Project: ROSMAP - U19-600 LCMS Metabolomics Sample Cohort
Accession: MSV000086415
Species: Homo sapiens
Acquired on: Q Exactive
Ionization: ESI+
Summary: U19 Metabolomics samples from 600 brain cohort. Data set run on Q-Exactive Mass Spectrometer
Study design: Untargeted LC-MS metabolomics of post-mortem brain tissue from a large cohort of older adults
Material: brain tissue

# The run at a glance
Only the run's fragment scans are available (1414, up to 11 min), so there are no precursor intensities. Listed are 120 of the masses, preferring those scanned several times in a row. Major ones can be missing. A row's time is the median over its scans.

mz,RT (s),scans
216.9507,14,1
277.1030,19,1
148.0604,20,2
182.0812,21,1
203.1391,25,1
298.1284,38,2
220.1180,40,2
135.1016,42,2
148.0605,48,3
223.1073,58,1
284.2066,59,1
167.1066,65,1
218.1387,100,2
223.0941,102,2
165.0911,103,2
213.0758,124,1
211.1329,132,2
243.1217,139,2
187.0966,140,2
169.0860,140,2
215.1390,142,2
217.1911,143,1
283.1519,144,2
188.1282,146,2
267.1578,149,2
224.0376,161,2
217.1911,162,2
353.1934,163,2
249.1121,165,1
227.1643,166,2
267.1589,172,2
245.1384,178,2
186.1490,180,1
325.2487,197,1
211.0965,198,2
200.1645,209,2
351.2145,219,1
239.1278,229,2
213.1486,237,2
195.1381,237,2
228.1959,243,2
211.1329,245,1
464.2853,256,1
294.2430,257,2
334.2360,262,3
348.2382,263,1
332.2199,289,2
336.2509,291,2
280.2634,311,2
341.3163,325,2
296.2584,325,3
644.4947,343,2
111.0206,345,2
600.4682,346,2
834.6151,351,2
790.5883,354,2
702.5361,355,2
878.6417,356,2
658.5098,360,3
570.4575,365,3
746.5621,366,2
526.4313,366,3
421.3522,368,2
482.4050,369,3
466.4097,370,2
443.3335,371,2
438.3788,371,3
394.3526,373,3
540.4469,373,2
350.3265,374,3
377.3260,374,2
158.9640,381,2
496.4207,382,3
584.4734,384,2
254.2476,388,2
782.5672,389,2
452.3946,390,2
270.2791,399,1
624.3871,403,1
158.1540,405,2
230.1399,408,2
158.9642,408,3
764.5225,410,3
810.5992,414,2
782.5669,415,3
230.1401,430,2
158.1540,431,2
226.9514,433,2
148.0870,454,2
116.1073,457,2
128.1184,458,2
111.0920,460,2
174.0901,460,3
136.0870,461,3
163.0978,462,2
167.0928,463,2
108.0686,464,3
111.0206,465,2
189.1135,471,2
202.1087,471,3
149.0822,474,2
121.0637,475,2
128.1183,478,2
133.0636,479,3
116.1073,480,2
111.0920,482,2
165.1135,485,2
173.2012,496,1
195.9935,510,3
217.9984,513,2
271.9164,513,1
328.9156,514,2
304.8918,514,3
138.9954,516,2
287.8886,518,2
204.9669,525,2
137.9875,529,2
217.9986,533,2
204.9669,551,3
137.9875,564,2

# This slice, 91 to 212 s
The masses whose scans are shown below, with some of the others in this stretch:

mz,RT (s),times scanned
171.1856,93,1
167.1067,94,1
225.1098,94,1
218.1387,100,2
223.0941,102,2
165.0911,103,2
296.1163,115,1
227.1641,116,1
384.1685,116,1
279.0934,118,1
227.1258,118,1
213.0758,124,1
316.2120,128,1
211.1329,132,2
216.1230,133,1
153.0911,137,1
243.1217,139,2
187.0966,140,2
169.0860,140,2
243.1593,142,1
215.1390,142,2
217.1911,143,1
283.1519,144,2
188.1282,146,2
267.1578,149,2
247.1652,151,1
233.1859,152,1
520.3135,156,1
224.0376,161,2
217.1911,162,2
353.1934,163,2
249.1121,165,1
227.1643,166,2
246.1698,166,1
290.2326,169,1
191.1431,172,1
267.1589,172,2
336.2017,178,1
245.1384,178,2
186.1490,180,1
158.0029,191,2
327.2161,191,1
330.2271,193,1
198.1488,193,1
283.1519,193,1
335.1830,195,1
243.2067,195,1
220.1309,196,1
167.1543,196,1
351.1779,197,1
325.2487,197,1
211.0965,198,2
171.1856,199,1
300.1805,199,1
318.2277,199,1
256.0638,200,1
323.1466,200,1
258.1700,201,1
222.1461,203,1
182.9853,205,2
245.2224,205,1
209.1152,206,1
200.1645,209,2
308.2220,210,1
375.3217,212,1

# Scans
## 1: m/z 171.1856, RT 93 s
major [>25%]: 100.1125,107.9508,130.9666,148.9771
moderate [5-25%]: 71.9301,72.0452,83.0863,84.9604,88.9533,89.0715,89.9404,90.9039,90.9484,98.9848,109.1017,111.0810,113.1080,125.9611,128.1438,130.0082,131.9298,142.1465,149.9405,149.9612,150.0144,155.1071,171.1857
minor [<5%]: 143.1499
Tentative composition C10H23N2+. This scan alone may not settle the call. Much of the strong signal is not assigned to this ion.

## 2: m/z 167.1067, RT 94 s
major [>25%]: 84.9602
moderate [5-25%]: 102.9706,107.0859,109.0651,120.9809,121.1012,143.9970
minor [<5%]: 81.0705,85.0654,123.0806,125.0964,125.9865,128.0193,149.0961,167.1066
Likely formula C10H14O2 ([M+H]+, ion C10H15O2+). Much of the strong signal is not assigned to this ion.

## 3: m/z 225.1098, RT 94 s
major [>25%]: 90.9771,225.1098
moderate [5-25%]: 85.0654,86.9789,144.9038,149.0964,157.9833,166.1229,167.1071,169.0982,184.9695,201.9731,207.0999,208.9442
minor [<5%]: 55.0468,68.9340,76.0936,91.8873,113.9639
Composition C10H18NaO4+; not identified further. This scan alone may not settle the call.

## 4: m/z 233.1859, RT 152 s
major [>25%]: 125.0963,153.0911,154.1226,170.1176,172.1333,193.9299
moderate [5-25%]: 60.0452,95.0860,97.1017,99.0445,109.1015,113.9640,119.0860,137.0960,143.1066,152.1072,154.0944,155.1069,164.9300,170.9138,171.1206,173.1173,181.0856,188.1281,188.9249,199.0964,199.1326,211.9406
Composition C11H25N2O3+; not identified further. This ion alone may not settle the call. Estimated probability 0.91.
Annotated peaks: 188.1281 = C9H18NO3+ (loss of C2H7N); 173.1173 = C9H17O3+ (loss of C2H8N2); 172.1333 = C9H18NO2+ (loss of C2H7NO); 170.1176 = C9H16NO2+; 155.1069 = C9H15O2+; 154.1226 = C9H16NO+; 152.1072 = C9H14NO+; 143.1066 = C8H15O2+ (loss of C3H10N2O); 137.0960 = C9H13O+; 125.0963 = C8H13O+; 119.0860 = C9H11+; 109.1015 = C8H13+; 99.0445 = C5H7O2+; 97.1017 = C7H13+; 95.0860 = C7H11+; 60.0452 = C2H6NO+

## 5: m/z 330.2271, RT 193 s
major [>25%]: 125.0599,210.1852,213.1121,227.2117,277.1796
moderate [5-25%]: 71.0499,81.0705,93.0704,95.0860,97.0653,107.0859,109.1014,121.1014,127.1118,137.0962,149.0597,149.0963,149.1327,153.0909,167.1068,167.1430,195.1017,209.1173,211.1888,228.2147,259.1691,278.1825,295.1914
Tentative composition C17H32NO5+. Estimated probability 0.70.
Annotated peaks: 295.1914 = C17H27O4+ (loss of H2O + NH3); 277.1796 = C17H25O3+ (loss of 2 H2O + NH3); 259.1691 = C17H23O2+; 213.1121 = C11H17O4+; 210.1852 = C13H24NO+; 167.1430 = C11H19O+; 167.1068 = C10H15O2+; 153.0909 = C9H13O2+; 149.1327 = C11H17+; 149.0963 = C10H13O+; 149.0597 = C9H9O2+; 137.0962 = C9H13O+; 127.1118 = C8H15O+; 125.0599 = C7H9O2+; 121.1014 = C9H13+; 109.1014 = C8H13+; 107.0859 = C8H11+; 97.0653 = C6H9O+; 95.0860 = C7H11+; 93.0704 = C7H9+; 81.0705 = C6H9+; 71.0499 = C4H7O+

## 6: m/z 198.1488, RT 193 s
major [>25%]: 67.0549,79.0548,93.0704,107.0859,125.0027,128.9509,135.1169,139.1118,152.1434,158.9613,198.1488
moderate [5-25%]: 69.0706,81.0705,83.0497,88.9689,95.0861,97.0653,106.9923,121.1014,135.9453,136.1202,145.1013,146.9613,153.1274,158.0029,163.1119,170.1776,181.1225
Tentative composition C11H20NO2+. Estimated probability 0.88.
Annotated peaks: 198.1488 = precursor; 181.1225 = C11H17O2+ (loss of NH3); 163.1119 = C11H15O+ (loss of H2O + NH3); 153.1274 = C10H17O+ (loss of CH3NO); 152.1434 = C10H18N+ (loss of CH2O2); 145.1013 = C11H13+ (loss of 2 H2O + NH3); 139.1118 = C9H15O+ (loss of C2H5NO); 135.1169 = C10H15+ (loss of CH5NO2); 121.1014 = C9H13+ (loss of C2H7NO2); 107.0859 = C8H11+ (loss of C3H9NO2); 97.0653 = C6H9O+; 95.0861 = C7H11+; 93.0704 = C7H9+; 83.0497 = C5H7O+; 81.0705 = C6H9+; 79.0548 = C6H7+; 69.0706 = C5H9+; 67.0549 = C5H7+

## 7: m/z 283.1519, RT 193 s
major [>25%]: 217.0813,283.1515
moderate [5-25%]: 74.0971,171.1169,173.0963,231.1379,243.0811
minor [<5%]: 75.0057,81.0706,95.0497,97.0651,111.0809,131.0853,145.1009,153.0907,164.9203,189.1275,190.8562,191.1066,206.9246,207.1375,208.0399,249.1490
Tentative composition C13H24NaO5+. This ion alone may not settle the call.

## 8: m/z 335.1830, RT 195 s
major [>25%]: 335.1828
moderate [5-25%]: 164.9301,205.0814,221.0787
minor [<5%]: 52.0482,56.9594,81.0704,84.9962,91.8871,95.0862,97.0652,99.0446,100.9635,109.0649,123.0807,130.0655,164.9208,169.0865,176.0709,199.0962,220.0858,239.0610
Tentative composition C17H28NaO5+. This scan alone may not settle the call.

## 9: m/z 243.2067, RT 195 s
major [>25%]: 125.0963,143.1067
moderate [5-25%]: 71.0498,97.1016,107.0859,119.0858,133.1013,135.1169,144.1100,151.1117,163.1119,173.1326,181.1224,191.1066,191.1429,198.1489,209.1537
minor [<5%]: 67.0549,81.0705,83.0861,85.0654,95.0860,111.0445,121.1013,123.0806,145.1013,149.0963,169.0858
Candidate ion formulas, none certain: C13H27N2O2+ 0.52. The first would be C13H26N2O2 as [M+H]+. Assuming C13H27N2O2+: fragments: 198.1489 C11H20NO2+, 151.1117 C10H15O+, 143.1067 C8H15O2+, 135.1169 C10H15+, 133.1013 C10H13+, 125.0963 C8H13O+, 119.0858 C9H11+, 107.0859 C8H11+, 97.1016 C7H13+, 95.0860 C7H11+, 71.0498 C4H7O+.

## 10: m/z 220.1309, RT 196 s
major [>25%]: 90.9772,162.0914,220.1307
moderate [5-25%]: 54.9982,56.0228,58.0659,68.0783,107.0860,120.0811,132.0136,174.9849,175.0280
Reads as inorganic or metal-containing ion. This scan alone may not settle the call. Estimated probability 0.78.

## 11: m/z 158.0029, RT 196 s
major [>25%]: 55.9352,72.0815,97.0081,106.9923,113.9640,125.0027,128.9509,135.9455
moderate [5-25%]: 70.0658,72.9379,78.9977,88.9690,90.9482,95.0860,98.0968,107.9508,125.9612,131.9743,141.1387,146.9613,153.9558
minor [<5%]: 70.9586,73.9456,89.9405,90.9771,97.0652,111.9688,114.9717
Not annotated.

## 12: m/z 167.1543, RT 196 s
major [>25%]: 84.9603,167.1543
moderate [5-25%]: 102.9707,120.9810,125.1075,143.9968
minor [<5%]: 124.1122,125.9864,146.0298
Tentative composition C10H19N2+. This spectrum alone may not be enough to confirm it. Much of the strong signal is not assigned to this ion.

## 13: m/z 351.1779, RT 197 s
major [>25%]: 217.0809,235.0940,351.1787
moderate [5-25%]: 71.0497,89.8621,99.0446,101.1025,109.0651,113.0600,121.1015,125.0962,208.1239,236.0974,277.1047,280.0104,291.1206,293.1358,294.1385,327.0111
Likely formula C17H28O6 ([M+Na]+, ion C17H28NaO6+). Estimated probability 0.83.
Annotated peaks: 351.1787 = precursor; 293.1358 = C14H22NaO5+ (loss of C3H6O); 291.1206 = C14H20NaO5+ (loss of C3H8O); 277.1047 = C13H18NaO5+ (loss of C4H10O); 235.0940 = C11H16NaO4+; 125.0962 = C8H13O+; 121.1015 = C9H13+; 113.0600 = C6H9O2+; 109.0651 = C7H9O+; 99.0446 = C5H7O2+; 71.0497 = C4H7O+

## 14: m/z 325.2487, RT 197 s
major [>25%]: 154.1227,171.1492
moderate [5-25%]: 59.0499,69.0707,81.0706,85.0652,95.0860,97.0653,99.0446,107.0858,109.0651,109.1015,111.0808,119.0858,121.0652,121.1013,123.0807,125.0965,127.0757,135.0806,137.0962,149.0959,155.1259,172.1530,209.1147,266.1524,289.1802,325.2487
Likely formula C18H32N2O3 ([M+H]+, ion C18H33N2O3+). Estimated probability 0.89.
Annotated peaks: 325.2487 = precursor; 171.1492 = C9H19N2O+; 154.1227 = C9H16NO+; 149.0959 = C10H13O+; 137.0962 = C9H13O+; 135.0806 = C9H11O+; 127.0757 = C7H11O2+; 125.0965 = C8H13O+; 123.0807 = C8H11O+; 121.1013 = C9H13+; 121.0652 = C8H9O+; 119.0858 = C9H11+; 111.0808 = C7H11O+; 109.1015 = C8H13+; 109.0651 = C7H9O+; 107.0858 = C8H11+; 99.0446 = C5H7O2+; 97.0653 = C6H9O+; 95.0860 = C7H11+; 85.0652 = C5H9O+; 81.0706 = C6H9+; 69.0707 = C5H9+; 59.0499 = C3H7O+

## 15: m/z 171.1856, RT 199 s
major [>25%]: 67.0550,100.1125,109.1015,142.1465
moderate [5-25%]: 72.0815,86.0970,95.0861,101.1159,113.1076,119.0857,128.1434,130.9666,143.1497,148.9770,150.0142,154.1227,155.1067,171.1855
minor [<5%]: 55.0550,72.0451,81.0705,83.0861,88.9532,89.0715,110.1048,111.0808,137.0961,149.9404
Likely formula C10H22N2 ([M+H]+, ion C10H23N2+). Estimated probability 0.84.
Annotated peaks: 171.1855 = precursor; 128.1434 = C8H18N+ (loss of C2H5N); 113.1076 = C6H13N2+ (loss of C4H10); 100.1125 = C6H14N+ (loss of C4H9N); 86.0970 = C5H12N+ (loss of C5H11N); 83.0861 = C6H11+ (loss of C4H12N2); 72.0815 = C4H10N+ (loss of C6H13N); 67.0550 = C5H7+

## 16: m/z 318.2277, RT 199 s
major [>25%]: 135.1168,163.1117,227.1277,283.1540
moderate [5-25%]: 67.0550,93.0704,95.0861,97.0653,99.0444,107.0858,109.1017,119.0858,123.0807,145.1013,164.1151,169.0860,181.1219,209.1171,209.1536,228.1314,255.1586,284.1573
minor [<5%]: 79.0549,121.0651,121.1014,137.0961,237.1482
Likely formula C16H28O5 ([M+NH4]+, ion C16H32NO5+). Much of the strong signal is not assigned to this ion.

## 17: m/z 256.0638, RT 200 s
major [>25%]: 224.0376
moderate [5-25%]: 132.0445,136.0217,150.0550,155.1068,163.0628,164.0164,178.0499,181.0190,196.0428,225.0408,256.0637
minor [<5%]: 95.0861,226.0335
Likely formula C11H13NO4S ([M+H]+, ion C11H14NO4S+). Estimated probability 0.93.
Annotated peaks: 256.0637 = precursor; 224.0376 = C10H10NO3S+ (loss of CH4O); 196.0428 = C9H10NO2S+ (loss of C2H4O2); 181.0190 = C8H7NO2S+•; 178.0499 = C9H8NO3+ (loss of C2H6OS); 164.0164 = C8H6NOS+ (loss of C3H8O3); 150.0550 = C8H8NO2+; 136.0217 = C7H6NS+; 132.0445 = C8H6NO+

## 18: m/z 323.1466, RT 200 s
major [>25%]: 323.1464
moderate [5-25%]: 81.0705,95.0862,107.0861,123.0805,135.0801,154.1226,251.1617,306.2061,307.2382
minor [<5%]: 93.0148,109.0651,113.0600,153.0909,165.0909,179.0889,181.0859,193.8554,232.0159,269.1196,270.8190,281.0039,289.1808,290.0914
Tentative composition C15H24NaO6+. This scan alone may not settle the call.

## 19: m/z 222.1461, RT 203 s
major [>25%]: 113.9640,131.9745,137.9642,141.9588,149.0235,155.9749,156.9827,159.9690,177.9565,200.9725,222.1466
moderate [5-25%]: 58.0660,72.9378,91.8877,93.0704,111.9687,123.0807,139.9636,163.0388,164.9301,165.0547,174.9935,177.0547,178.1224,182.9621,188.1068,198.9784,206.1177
Composition C11H21NNaO2+; not identified further. This ion alone may not settle the call. Much of the strong signal is not assigned to this ion.

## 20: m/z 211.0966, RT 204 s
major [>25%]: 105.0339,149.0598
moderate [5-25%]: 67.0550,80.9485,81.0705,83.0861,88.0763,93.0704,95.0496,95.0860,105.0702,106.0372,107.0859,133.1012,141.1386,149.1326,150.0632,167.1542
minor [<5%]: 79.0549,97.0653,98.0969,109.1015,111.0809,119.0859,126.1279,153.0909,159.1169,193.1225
Tentatively 2-(2-Hydroxyethoxy)ethyl benzoate, O=C(OCCOCCO)c1ccccc1 (C11H14O4, [M+H]+). Estimated probability 0.65. Class: Benzene and substituted derivatives.
Annotated peaks: 153.0909 = C9H13O2+ (loss of C2H2O2); 149.0598 = C9H9O2+ (loss of C2H6O2); 133.1012 = C10H13+ (loss of CH2O4); 111.0809 = C7H11O+; 107.0859 = C8H11+; 105.0702 = C8H9+; 105.0339 = C7H5O+; 97.0653 = C6H9O+; 95.0860 = C7H11+; 95.0496 = C6H7O+; 93.0704 = C7H9+; 83.0861 = C6H11+; 81.0705 = C6H9+; 79.0549 = C6H7+; 67.0550 = C5H7+
Chance of each structure for C11H14O4 [M+H]+: 0.65 2-(2-Hydroxyethoxy)ethyl benzoate, O=C(OCCOCCO)c1ccccc1; 0.35 something else

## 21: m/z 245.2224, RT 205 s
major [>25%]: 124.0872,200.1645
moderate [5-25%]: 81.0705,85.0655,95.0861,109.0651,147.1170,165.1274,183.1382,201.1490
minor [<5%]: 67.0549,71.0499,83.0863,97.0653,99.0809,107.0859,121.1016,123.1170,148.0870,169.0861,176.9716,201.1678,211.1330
Neutral losses: C2H7N to 200.1645.

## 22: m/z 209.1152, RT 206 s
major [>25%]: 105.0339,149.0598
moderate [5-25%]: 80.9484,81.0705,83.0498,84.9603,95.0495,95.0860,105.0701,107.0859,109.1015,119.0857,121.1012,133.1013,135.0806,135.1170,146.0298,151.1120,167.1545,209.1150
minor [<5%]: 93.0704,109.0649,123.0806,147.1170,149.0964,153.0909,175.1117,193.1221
Tentative composition C10H18NaO3+. This spectrum alone may not be enough to confirm it. Much of the strong signal is not assigned to this ion.

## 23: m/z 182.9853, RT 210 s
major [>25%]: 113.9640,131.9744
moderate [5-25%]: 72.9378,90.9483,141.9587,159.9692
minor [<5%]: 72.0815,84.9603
Reads as inorganic or metal-containing ion. Estimated probability 0.80.

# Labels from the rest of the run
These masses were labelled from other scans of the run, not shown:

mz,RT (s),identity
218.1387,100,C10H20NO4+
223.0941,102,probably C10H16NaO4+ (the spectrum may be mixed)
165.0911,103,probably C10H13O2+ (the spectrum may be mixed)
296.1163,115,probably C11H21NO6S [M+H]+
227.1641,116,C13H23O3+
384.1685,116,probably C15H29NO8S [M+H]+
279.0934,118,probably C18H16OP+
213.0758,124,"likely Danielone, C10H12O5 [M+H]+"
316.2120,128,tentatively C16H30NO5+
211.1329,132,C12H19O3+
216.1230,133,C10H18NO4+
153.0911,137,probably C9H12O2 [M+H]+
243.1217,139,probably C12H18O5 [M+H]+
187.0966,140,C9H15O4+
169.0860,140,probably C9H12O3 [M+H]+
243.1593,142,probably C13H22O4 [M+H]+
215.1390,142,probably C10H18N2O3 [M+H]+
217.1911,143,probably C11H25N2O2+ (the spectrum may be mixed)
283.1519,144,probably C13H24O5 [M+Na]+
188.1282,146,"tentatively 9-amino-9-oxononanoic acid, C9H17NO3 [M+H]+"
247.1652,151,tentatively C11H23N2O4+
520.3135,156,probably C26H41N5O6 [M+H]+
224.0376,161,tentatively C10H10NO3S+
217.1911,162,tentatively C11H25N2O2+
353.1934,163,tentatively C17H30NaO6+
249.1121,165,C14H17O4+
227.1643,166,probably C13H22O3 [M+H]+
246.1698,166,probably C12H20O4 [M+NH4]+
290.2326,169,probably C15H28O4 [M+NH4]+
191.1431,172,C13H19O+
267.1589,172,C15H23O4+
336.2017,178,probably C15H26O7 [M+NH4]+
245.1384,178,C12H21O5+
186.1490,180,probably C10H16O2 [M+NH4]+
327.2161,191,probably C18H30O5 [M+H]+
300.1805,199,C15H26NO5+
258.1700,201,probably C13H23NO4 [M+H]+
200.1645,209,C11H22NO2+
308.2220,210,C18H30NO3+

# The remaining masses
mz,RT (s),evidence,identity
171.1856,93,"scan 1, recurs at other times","tentatively C10H23N2+ (the spectrum may be mixed) (perhaps background, or a peak's tail)"
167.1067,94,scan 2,probably C10H14O2 [M+H]+ (the spectrum may be mixed)
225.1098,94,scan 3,probably C10H18NaO4+
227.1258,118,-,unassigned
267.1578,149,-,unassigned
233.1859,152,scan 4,probably C11H25N2O3+
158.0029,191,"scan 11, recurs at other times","unassigned (perhaps background, or a peak's tail)"
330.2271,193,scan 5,tentatively C17H32NO5+
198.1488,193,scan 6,tentatively C11H20NO2+
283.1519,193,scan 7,tentatively C13H24NaO5+
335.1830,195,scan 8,tentatively C17H28NaO5+
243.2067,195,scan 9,unassigned
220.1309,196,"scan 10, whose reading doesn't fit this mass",unassigned
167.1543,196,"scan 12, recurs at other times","tentatively C10H19N2+ (the spectrum may be mixed) (perhaps background, or a peak's tail)"
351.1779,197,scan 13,probably C17H28O6 [M+Na]+
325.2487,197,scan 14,probably C18H32N2O3 [M+H]+
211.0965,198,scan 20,"tentatively 2-(2-Hydroxyethoxy)ethyl benzoate, C11H14O4 [M+H]+, usually a lab contaminant"
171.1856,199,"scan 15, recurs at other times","probably C10H22N2 [M+H]+ (perhaps background, or a peak's tail)"
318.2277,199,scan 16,probably C16H28O5 [M+NH4]+ (the spectrum may be mixed)
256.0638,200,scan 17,probably C11H13NO4S [M+H]+
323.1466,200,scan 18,tentatively C15H24NaO6+
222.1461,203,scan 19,probably C11H21NNaO2+ (the spectrum may be mixed)
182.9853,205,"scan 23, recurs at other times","probably an inorganic or metal-containing ion (perhaps background, or a peak's tail)"
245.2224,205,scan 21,unassigned
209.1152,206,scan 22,tentatively C10H18NaO3+ (the spectrum may be mixed)
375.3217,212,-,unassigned